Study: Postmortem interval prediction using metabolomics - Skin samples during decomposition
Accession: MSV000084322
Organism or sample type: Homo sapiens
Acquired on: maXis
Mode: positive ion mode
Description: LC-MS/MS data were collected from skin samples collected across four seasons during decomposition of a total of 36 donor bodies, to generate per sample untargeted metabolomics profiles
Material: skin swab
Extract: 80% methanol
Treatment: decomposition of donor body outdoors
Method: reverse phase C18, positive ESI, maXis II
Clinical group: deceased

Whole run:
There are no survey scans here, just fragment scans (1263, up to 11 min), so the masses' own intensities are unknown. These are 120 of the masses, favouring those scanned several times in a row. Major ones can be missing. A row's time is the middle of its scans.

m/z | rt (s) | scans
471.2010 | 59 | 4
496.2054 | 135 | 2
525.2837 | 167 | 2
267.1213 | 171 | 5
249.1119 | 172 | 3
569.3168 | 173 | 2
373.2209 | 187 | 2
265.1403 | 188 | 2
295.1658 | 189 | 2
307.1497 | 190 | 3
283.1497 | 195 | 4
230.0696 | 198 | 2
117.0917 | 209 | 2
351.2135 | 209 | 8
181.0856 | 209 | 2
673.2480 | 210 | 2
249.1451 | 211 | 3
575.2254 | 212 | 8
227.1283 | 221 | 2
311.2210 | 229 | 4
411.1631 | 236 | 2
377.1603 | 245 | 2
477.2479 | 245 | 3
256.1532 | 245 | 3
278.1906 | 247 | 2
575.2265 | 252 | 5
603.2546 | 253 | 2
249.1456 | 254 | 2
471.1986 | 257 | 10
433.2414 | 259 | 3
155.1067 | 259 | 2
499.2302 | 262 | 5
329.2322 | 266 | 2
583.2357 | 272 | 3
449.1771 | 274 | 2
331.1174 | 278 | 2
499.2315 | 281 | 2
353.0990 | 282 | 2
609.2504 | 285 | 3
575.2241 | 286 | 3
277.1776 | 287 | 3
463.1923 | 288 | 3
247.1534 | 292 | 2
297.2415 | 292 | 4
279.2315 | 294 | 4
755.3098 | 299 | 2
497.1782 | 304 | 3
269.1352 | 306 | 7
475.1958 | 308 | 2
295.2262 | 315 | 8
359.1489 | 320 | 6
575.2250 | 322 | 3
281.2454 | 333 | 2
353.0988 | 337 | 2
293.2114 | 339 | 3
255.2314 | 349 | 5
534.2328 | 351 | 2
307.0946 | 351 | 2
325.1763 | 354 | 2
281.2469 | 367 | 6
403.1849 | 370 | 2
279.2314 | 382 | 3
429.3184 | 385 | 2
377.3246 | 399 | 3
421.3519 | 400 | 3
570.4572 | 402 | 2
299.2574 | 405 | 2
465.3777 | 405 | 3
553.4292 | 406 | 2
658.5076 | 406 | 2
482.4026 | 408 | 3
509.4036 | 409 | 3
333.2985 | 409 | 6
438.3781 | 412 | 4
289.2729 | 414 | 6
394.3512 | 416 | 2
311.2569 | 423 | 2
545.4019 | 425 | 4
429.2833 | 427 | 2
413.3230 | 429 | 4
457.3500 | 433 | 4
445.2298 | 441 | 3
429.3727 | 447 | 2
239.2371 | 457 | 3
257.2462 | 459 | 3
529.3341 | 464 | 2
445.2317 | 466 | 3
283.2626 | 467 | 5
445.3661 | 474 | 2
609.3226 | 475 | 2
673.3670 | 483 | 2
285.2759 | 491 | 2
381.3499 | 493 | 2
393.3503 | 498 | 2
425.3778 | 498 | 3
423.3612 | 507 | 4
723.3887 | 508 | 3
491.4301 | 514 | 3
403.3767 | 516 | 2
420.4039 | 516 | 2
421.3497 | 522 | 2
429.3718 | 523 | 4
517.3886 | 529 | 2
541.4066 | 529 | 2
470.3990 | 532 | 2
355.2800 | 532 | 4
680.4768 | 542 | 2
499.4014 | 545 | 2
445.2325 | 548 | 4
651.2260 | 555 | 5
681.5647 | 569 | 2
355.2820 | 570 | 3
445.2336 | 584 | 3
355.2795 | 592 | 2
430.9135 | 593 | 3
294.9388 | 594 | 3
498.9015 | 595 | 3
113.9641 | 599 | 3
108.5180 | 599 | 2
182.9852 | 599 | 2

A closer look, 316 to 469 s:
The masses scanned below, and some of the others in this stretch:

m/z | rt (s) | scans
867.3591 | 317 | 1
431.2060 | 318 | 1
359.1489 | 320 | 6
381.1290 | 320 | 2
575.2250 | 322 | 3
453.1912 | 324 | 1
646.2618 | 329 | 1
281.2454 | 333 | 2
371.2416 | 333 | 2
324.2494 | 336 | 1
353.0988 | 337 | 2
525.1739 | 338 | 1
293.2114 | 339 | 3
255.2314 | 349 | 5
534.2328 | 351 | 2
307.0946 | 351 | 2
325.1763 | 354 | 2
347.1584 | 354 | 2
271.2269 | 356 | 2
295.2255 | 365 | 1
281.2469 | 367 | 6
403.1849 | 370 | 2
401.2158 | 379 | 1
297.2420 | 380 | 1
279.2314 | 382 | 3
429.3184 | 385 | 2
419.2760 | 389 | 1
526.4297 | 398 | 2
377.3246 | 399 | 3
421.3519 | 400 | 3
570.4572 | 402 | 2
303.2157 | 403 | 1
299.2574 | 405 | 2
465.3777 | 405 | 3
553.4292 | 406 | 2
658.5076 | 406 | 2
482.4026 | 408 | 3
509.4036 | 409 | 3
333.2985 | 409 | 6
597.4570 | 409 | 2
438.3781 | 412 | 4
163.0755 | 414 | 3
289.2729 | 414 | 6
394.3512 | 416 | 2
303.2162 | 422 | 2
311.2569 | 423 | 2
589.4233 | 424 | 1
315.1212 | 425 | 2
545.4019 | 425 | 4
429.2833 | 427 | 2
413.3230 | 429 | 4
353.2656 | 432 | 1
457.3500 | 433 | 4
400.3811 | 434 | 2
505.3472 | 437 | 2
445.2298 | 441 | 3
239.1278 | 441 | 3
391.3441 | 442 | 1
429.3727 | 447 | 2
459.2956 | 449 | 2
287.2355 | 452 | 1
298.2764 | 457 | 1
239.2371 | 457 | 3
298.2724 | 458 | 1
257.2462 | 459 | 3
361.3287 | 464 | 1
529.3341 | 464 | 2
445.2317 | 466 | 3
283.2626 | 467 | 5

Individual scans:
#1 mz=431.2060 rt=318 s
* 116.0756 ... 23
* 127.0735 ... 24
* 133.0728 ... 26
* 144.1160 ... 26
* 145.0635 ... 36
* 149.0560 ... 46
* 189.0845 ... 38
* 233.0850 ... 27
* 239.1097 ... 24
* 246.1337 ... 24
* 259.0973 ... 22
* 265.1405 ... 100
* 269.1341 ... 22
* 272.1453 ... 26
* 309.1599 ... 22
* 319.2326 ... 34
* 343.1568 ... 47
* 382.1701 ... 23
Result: No confident formula. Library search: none.

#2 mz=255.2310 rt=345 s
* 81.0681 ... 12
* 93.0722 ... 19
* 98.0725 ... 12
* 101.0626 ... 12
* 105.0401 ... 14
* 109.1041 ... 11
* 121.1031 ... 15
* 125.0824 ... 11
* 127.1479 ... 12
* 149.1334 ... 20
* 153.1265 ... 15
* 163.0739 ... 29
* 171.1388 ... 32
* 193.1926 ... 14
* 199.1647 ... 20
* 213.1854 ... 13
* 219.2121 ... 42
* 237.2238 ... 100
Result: Ion formula C16H31O2+; adduct and structure open. Confidence 0.98.
Fragment ions:
- 81.0681 C6H9+
- 127.1479 C9H19+
- 153.1265 C10H17O+
- 171.1388 C10H19O2+ (loss of C6H12)
- 213.1854 C13H25O2+ (loss of C3H6)
- 219.2121 C16H27+ (loss of 2 H2O)
- 237.2238 C16H29O+ (loss of H2O)

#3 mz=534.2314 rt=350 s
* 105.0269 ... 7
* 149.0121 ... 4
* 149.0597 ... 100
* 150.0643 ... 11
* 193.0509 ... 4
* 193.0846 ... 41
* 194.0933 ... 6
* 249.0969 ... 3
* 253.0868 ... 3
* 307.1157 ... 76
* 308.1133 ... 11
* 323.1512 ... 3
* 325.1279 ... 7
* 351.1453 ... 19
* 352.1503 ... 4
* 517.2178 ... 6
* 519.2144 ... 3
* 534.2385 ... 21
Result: Likely formula C27H32O10 ([M+NH4]+, ion C27H36NO10+). Confidence 0.92.
Candidates for C27H32O10 [M+NH4]+, with the chance of each:
- O=C(CCCC(=O)OCCOCCOC(=O)c1ccccc1)OCCOCCOC(=O)c1ccccc1 (in silico), p=20%
- not listed, p=80%
Fragment ions:
- 149.0597 C9H9O2+
- 193.0509 C10H9O4+
- 193.0846 C11H13O3+
- 307.1157 C16H19O6+
- 308.1133 C15H18NO6+
- 325.1279 C16H21O7+
- 351.1453 C18H23O7+
- 534.2385 C27H36NO10+ (precursor)

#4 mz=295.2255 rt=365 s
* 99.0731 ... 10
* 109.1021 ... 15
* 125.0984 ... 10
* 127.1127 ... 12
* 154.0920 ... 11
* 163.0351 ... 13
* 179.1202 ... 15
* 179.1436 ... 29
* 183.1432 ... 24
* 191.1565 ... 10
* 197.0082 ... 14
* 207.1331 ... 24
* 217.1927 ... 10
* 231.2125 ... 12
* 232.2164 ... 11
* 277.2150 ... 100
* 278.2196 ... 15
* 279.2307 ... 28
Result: Ion formula C18H31O3+; adduct and structure open. Confidence 0.99.
Fragment ions:
- 109.1021 C8H13+
- 127.1127 C8H15O+
- 179.1436 C12H19O+
- 231.2125 C17H27+ (loss of CH2O2 + H2O)
- 277.2150 C18H29O2+ (loss of H2O)

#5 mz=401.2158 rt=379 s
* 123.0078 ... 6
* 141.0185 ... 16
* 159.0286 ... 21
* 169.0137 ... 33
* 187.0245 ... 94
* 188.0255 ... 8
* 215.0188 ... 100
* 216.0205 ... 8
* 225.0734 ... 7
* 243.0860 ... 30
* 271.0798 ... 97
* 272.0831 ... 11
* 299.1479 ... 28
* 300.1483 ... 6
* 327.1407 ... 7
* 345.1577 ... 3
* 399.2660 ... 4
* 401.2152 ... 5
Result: Likely formula C20H32O8 ([M+H]+, ion C20H33O8+). Confidence 0.98.
Fragment ions:
- 141.0185 C6H5O4+
- 159.0286 C6H7O5+
- 169.0137 C7H5O5+
- 187.0245 C7H7O6+
- 215.0188 C8H7O7+
- 225.0734 C11H13O5+
- 243.0860 C11H15O6+
- 271.0798 C12H15O7+
- 299.1479 C15H23O6+
- 327.1407 C16H23O7+ (loss of C4H10O)
- 401.2152 C20H33O8+ (precursor)

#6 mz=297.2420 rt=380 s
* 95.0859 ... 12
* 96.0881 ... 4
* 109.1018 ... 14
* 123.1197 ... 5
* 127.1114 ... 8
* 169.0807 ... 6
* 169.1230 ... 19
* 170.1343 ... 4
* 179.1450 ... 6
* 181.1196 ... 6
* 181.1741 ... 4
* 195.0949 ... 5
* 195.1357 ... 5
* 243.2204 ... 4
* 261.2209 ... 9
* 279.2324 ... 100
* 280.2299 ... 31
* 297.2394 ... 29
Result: Ion formula C18H33O3+; adduct and structure open. Confidence 1.00.
Fragment ions:
- 95.0859 C7H11+
- 109.1018 C8H13+
- 127.1114 C8H15O+
- 169.1230 C10H17O2+
- 179.1450 C12H19O+
- 261.2209 C18H29O+ (loss of 2 H2O)
- 279.2324 C18H31O2+ (loss of H2O)
- 297.2394 C18H33O3+ (precursor)

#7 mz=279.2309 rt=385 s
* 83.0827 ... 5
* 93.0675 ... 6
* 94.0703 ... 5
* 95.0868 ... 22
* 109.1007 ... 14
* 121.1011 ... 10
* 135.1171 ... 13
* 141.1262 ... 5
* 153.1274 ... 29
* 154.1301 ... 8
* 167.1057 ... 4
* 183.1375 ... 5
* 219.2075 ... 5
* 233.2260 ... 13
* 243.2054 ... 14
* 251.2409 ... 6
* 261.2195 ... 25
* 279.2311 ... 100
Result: Ion formula C18H31O2+; adduct and structure open. Confidence 1.00.
Fragment ions:
- 95.0868 C7H11+
- 109.1007 C8H13+
- 121.1011 C9H13+
- 135.1171 C10H15+
- 141.1262 C9H17O+
- 153.1274 C10H17O+
- 167.1057 C10H15O2+
- 183.1375 C11H19O2+ (loss of C7H12)
- 233.2260 C17H29+ (loss of CH2O2)
- 261.2195 C18H29O+ (loss of H2O)
- 279.2311 C18H31O2+ (precursor)

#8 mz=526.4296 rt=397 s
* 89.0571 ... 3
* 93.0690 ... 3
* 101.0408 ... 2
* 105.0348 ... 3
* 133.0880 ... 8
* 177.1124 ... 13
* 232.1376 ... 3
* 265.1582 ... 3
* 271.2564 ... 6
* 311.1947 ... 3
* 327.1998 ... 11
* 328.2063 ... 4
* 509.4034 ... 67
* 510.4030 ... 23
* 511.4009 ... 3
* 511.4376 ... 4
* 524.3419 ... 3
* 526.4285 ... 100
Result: Ion formula C27H60NO8+; adduct and structure open. Confidence 0.98. Class: Organooxygen compounds.
Fragment ions:
- 105.0348 C7H5O+
- 327.1998 C14H31O8+
- 509.4034 C27H57O8+ (loss of NH3)
- 510.4030 C26H56NO8+ (loss of CH4)
- 526.4285 C27H60NO8+ (precursor)

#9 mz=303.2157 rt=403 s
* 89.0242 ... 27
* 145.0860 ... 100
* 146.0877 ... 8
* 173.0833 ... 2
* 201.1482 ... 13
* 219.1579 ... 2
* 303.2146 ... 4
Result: Likely formula C16H30O5 ([M+H]+, ion C16H31O5+). Confidence 0.99.
Candidates for C16H30O5 [M+H]+, with the chance of each:
- dibutyl 2-butoxybutanedioate, CCCCOC(=O)CC(OCCCC)C(=O)OCCCC, p=50%
- bis(2-methylpropyl) 2-(2-methylpropoxy)butanedioate, CC(C)COC(=O)CC(OCC(C)C)C(=O)OCC(C)C, p=15%
- not listed, p=35%
Fragment ions:
- 89.0242 C3H5O3+
- 145.0860 C7H13O3+
- 201.1482 C11H21O3+
- 303.2146 C16H31O5+ (precursor)

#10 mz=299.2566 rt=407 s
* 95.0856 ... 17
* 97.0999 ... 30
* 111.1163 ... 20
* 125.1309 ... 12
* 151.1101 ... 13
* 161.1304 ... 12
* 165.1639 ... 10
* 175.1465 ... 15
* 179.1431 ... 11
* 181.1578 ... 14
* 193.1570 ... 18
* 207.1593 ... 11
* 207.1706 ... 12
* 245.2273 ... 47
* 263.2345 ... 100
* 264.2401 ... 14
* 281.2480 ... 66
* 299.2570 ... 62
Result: Ion formula C18H35O3+; adduct and structure open. Confidence 1.00.
Fragment ions:
- 95.0856 C7H11+
- 97.0999 C7H13+
- 111.1163 C8H15+
- 125.1309 C9H17+
- 151.1101 C10H15O+
- 165.1639 C12H21+
- 181.1578 C12H21O+
- 245.2273 C18H29+ (loss of 3 H2O)
- 263.2345 C18H31O+ (loss of 2 H2O)
- 281.2480 C18H33O2+ (loss of H2O)
- 299.2570 C18H35O3+ (precursor)

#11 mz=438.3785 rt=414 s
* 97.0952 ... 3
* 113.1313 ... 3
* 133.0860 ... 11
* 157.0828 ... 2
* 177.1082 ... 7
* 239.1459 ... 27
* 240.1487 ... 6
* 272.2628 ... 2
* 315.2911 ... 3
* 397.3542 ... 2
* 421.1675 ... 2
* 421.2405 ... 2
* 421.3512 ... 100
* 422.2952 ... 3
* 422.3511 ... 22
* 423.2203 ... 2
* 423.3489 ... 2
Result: Best ion formula, uncertain: C23H52NO6+. A better scan would help confirm this. Confidence 0.76.
Fragment ions:
- 421.3512 C23H49O6+ (loss of NH3)
- 422.3511 C22H48NO6+ (loss of CH4)

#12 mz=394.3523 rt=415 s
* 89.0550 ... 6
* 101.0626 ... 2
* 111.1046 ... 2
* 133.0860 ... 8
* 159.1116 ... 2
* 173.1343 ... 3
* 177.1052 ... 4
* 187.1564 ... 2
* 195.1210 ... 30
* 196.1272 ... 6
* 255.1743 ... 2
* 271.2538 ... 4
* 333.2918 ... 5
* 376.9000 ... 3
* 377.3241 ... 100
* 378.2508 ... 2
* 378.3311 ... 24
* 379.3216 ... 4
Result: Best ion formula, uncertain: C21H48NO5+. Confidence 0.67.
Candidates for C21H44O5 [M+NH4]+, with the chance of each:
- 2-[2-[2-(2-tridecoxyethoxy)ethoxy]ethoxy]ethanol, CCCCCCCCCCCCCOCCOCCOCCOCCO, p=33%
- not listed, p=67%
Fragment ions:
- 195.1210 C8H19O5+
- 377.3241 C21H45O5+ (loss of NH3)

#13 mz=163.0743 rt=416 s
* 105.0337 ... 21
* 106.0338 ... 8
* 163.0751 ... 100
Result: Ion formula C10H11O2+; adduct and structure open. A better scan would help confirm this. Confidence 0.95.
Candidates, with the chance of each:
- Benzoylacetone, CC(=O)CC(=O)c1ccccc1 as [M+H]+, p=16%
- Allyl benzoate, C=CCOC(=O)c1ccccc1 as [M+H]+, p=5%
- 3-hydroxypropyl benzoate, O=C(OCCCO)c1ccccc1 as [M+H-H2O]+, p=3%
- not listed, p=76%
Fragment ions:
- 105.0337 C7H5O+ (loss of C3H6O)
- 163.0751 C10H11O2+ (precursor)

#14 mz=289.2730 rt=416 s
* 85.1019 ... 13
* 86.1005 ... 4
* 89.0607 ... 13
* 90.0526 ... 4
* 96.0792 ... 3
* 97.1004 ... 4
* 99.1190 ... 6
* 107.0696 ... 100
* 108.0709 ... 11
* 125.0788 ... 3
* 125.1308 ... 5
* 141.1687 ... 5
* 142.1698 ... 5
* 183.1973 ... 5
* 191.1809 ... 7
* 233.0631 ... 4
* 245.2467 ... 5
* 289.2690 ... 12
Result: Likely formula C17H36O3 ([M+H]+, ion C17H37O3+). Confidence 0.94.
Candidates for C17H36O3 [M+H]+, with the chance of each:
- 2-(2-tridecoxyethoxy)ethanol, CCCCCCCCCCCCCOCCOCCO, p=39%
- 2-[2-(11-methyldodecoxy)ethoxy]ethanol, CC(C)CCCCCCCCCCOCCOCCO, p=4%
- not listed, p=57%
Fragment ions:
- 85.1019 C6H13+
- 107.0696 C4H11O3+
- 125.1308 C9H17+
- 191.1809 C14H23+
- 245.2467 C15H33O2+ (loss of C2H4O)

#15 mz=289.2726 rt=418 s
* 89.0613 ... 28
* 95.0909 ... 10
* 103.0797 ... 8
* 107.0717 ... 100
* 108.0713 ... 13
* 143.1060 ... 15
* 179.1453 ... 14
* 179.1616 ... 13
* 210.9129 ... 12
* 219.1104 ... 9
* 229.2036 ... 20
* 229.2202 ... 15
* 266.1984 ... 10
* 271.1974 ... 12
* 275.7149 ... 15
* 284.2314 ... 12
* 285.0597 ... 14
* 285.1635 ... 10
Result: Likely formula C17H36O3 ([M+H]+, ion C17H37O3+). A better scan would help confirm this. Confidence 0.89.
Candidates for C17H36O3 [M+H]+, with the chance of each:
- 2-(2-tridecoxyethoxy)ethanol, CCCCCCCCCCCCCOCCOCCO, p=10%
- not listed, p=90%
Fragment ions:
- 107.0717 C4H11O3+
- 143.1060 C8H15O2+

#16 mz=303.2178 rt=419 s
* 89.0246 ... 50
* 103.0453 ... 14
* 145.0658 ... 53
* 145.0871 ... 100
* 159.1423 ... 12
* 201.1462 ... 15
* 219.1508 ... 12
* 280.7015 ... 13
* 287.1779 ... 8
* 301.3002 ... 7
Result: Best ion formula, uncertain: C16H31O5+. A better scan would help confirm this. Confidence 0.70.
Candidates for C16H30O5 [M+H]+, with the chance of each:
- dibutyl 2-butoxybutanedioate, CCCCOC(=O)CC(OCCCC)C(=O)OCCCC, p=13%
- not listed, p=87%
Fragment ions:
- 89.0246 C3H5O3+
- 145.0658 C10H9O+
- 145.0871 C7H13O3+

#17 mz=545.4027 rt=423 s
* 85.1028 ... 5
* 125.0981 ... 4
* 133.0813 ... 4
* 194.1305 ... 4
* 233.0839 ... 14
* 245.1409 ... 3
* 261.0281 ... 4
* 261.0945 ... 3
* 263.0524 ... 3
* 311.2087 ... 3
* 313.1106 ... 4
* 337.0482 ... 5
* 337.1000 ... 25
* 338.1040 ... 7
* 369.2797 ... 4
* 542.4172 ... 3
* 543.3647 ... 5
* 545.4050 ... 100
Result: Best ion formula, uncertain: C28H58NaO8+. Another ion of the same compound would help confirm this.

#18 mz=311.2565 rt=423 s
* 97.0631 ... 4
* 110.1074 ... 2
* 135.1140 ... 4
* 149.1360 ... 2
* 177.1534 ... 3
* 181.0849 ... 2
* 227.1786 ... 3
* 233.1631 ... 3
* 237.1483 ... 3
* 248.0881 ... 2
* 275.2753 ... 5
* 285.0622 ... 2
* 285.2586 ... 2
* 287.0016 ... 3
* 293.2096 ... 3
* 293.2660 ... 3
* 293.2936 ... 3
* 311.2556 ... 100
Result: Best ion formula, uncertain: C19H35O3+. A better scan would help confirm this.

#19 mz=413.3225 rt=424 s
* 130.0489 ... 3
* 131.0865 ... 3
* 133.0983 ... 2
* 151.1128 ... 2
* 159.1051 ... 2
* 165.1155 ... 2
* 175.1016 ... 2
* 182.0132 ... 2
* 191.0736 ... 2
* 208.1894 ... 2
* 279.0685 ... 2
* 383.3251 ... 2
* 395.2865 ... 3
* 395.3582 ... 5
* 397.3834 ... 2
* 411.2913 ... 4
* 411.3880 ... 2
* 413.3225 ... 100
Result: Best ion formula, uncertain: C24H45O5+. A better scan would help confirm this.

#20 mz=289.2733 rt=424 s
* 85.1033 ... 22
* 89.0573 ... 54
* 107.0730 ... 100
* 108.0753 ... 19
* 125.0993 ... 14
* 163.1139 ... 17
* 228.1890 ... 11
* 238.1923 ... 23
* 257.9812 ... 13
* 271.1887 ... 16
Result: Best ion formula, uncertain: C17H37O3+. A better scan would help confirm this. Much of the strong signal is not assigned to this ion.

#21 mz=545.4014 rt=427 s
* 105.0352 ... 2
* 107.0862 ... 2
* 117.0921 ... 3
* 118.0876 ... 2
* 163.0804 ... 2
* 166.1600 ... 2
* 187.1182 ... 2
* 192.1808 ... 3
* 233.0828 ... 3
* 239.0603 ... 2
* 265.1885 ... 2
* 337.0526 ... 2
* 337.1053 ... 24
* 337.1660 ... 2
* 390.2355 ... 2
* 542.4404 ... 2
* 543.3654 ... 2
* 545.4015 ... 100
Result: Best ion formula, uncertain: C28H58NaO8+. Another ion of the same compound would help confirm this.

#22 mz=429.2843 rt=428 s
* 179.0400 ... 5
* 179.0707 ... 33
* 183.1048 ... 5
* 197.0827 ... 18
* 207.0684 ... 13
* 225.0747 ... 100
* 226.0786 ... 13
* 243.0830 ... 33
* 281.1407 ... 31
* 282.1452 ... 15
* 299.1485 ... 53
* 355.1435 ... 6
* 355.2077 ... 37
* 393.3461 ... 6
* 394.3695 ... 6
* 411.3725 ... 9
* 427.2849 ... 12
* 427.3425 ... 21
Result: Likely formula C23H40O7 ([M+H]+, ion C23H41O7+). A better scan would help confirm this. Confidence 0.82.
Fragment ions:
- 179.0707 C10H11O3+
- 197.0827 C10H13O4+
- 225.0747 C11H13O5+
- 299.1485 C15H23O6+

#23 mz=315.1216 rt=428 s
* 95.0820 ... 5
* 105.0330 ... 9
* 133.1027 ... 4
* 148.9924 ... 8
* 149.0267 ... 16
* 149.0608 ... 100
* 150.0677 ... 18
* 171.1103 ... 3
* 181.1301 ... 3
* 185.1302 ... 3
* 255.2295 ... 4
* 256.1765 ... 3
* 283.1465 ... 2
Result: [M+H]+ of C18H18O5; best candidate, uncertain: Diethylene glycol dibenzoate, O=C(OCCOCCOC(=O)c1ccccc1)c1ccccc1. A better scan would help confirm this. Confidence 0.62.
Candidates for C18H18O5 [M+H]+, with the chance of each:
- Diethylene glycol dibenzoate, O=C(OCCOCCOC(=O)c1ccccc1)c1ccccc1, p=62%
- not listed, p=38%
Fragment ions:
- 105.0330 C7H5O+
- 133.1027 C10H13+
- 149.0608 C9H9O2+

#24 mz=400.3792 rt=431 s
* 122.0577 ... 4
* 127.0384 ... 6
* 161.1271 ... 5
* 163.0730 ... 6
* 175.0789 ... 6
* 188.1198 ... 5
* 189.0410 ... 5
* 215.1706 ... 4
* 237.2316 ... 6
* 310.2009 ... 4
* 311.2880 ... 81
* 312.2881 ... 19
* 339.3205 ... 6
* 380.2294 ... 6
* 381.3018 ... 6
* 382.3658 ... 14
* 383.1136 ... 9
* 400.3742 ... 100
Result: Ion formula C24H50NO3+; adduct and structure open. A better scan would help confirm this.

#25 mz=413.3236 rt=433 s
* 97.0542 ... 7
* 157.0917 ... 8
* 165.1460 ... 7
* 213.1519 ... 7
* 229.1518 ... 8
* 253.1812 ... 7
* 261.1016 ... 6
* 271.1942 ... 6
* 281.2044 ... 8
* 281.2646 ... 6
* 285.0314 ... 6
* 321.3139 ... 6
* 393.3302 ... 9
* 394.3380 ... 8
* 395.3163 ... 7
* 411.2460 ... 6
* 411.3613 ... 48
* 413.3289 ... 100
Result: Best ion formula, uncertain: C24H45O5+. A better scan would help confirm this.

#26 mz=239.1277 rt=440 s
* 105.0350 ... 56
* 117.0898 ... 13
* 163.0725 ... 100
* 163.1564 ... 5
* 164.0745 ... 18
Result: Ion formula C13H19O4+; adduct and structure open. A better scan would help confirm this. Much of the strong signal is not assigned to this ion.

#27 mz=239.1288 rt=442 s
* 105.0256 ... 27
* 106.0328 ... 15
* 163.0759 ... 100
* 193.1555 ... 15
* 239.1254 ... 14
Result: Likely formula C13H18O4 ([M+H]+, ion C13H19O4+). A better scan would help confirm this. Confidence 0.93.
Fragment ions:
- 163.0759 C10H11O2+ (loss of C3H8O2)
- 239.1254 C13H19O4+ (precursor)

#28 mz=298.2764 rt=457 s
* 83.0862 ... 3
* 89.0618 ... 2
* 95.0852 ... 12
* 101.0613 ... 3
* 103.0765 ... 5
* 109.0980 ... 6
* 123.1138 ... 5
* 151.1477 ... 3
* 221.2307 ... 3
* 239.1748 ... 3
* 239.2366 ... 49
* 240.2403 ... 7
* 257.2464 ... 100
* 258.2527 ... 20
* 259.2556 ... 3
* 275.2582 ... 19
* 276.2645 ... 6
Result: Ion formula C18H36NO2+; adduct and structure open. Confidence 0.95.
Fragment ions:
- 95.0852 C7H11+
- 103.0765 C5H11O2+
- 239.2366 C16H31O+ (loss of C2H5NO)
- 257.2464 C16H33O2+ (loss of C2H3N)

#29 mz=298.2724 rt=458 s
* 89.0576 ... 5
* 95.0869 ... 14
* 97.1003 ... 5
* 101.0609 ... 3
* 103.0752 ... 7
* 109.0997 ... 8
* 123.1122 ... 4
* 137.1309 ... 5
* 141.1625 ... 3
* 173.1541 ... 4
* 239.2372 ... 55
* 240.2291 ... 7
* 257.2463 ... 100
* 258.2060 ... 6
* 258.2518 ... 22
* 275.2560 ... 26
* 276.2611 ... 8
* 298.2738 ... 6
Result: Ion formula C18H36NO2+; adduct and structure open. Confidence 0.95.
Fragment ions:
- 95.0869 C7H11+
- 97.1003 C7H13+
- 103.0752 C5H11O2+
- 109.0997 C8H13+
- 137.1309 C10H17+
- 173.1541 C10H21O2+
- 239.2372 C16H31O+ (loss of C2H5NO)
- 257.2463 C16H33O2+ (loss of C2H3N)
- 298.2738 C18H36NO2+ (precursor)

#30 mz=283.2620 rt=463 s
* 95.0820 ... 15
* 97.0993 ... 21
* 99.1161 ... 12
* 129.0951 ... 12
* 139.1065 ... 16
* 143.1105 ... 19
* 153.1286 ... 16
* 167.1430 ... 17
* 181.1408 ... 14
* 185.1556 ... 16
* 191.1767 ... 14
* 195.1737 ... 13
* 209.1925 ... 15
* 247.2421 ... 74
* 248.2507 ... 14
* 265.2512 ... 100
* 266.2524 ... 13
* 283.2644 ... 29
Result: Ion formula C18H35O2+; adduct and structure open. Confidence 1.00.
Fragment ions:
- 99.1161 C7H15+
- 153.1286 C10H17O+
- 167.1430 C11H19O+
- 185.1556 C11H21O2+ (loss of C7H14)
- 195.1737 C13H23O+ (loss of C5H12O)
- 209.1925 C14H25O+ (loss of C4H10O)
- 247.2421 C18H31+ (loss of 2 H2O)
- 265.2512 C18H33O+ (loss of H2O)
- 283.2644 C18H35O2+ (precursor)

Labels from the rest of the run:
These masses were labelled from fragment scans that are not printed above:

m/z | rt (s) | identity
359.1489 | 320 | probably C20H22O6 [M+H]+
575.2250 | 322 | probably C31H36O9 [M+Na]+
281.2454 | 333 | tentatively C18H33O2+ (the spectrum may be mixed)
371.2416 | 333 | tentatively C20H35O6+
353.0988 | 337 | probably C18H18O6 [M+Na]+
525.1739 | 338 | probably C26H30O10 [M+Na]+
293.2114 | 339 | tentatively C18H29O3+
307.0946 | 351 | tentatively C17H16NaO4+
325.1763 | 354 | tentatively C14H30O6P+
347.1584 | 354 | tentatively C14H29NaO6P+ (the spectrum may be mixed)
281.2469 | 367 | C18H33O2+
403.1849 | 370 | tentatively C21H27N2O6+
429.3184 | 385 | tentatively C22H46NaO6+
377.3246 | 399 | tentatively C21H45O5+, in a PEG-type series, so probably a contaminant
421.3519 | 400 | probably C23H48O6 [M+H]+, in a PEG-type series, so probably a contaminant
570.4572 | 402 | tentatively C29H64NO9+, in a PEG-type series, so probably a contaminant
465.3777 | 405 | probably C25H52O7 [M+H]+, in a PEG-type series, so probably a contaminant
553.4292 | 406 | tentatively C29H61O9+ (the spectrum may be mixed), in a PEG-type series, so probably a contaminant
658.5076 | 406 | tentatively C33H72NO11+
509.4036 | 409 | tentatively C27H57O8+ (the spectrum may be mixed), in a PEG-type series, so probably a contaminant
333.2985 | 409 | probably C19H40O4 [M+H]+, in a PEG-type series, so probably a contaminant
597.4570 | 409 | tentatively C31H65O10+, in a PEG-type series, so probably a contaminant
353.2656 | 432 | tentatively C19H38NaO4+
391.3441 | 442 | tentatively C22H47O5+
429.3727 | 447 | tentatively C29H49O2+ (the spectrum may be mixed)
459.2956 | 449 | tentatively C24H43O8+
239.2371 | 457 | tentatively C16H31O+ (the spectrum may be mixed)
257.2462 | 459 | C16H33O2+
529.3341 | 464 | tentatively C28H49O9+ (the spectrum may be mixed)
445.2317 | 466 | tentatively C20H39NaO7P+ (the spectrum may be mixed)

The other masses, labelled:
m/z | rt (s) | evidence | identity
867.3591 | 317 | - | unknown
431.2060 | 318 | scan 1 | unknown
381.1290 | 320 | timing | probably [M+Na]+ of the molecule that gives 359.1489 (C20H22O6)
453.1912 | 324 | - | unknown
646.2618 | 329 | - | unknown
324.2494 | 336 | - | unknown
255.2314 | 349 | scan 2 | C16H31O2+
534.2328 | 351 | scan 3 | probably C27H32O10 [M+NH4]+
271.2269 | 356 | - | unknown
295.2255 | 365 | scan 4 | C18H31O3+
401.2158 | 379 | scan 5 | probably C20H32O8 [M+H]+
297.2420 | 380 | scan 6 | C18H33O3+
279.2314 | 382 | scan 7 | C18H31O2+
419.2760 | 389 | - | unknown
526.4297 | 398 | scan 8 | C27H60NO8+, in a PEG-type series, so probably a contaminant
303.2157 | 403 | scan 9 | probably C16H30O5 [M+H]+
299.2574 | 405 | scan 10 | C18H35O3+
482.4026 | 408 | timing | probably [M+NH4]+ of the molecule that gives 465.3777 (C25H52O7), in a PEG-type series, so probably a contaminant
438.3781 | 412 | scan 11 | tentatively C23H52NO6+, in a PEG-type series, so probably a contaminant
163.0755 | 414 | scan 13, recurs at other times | probably C10H11O2+ (perhaps background, or a peak's tail)
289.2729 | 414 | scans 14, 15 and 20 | probably C17H36O3 [M+H]+, in a PEG-type series, so probably a contaminant
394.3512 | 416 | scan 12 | tentatively C21H48NO5+, in a PEG-type series, so probably a contaminant
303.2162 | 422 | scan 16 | tentatively C16H31O5+
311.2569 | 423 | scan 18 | tentatively C19H35O3+
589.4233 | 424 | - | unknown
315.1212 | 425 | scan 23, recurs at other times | tentatively Diethylene glycol dibenzoate, C18H18O5 [M+H]+, usually a lab contaminant (perhaps background, or a peak's tail)
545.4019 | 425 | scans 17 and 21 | tentatively C28H58NaO8+
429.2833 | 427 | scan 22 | probably C23H40O7 [M+H]+
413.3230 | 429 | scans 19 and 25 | tentatively C24H45O5+
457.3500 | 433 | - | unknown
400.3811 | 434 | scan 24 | probably C24H50NO3+
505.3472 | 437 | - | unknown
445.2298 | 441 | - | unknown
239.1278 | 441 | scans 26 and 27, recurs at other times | probably C13H18O4 [M+H]+ (perhaps background, or a peak's tail)
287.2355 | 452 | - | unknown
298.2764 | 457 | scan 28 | C18H36NO2+
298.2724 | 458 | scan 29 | C18H36NO2+
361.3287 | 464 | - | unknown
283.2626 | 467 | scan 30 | C18H35O2+

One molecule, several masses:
- At 320 s, 2 masses probably come from one molecule, C20H22O6: 359.1489 [M+H]+ and 381.1290 [M+Na]+.
- At 405 s, 2 masses probably come from one molecule, C25H52O7, in a PEG-type series, so probably a contaminant: 465.3777 [M+H]+ and 482.4026 [M+NH4]+.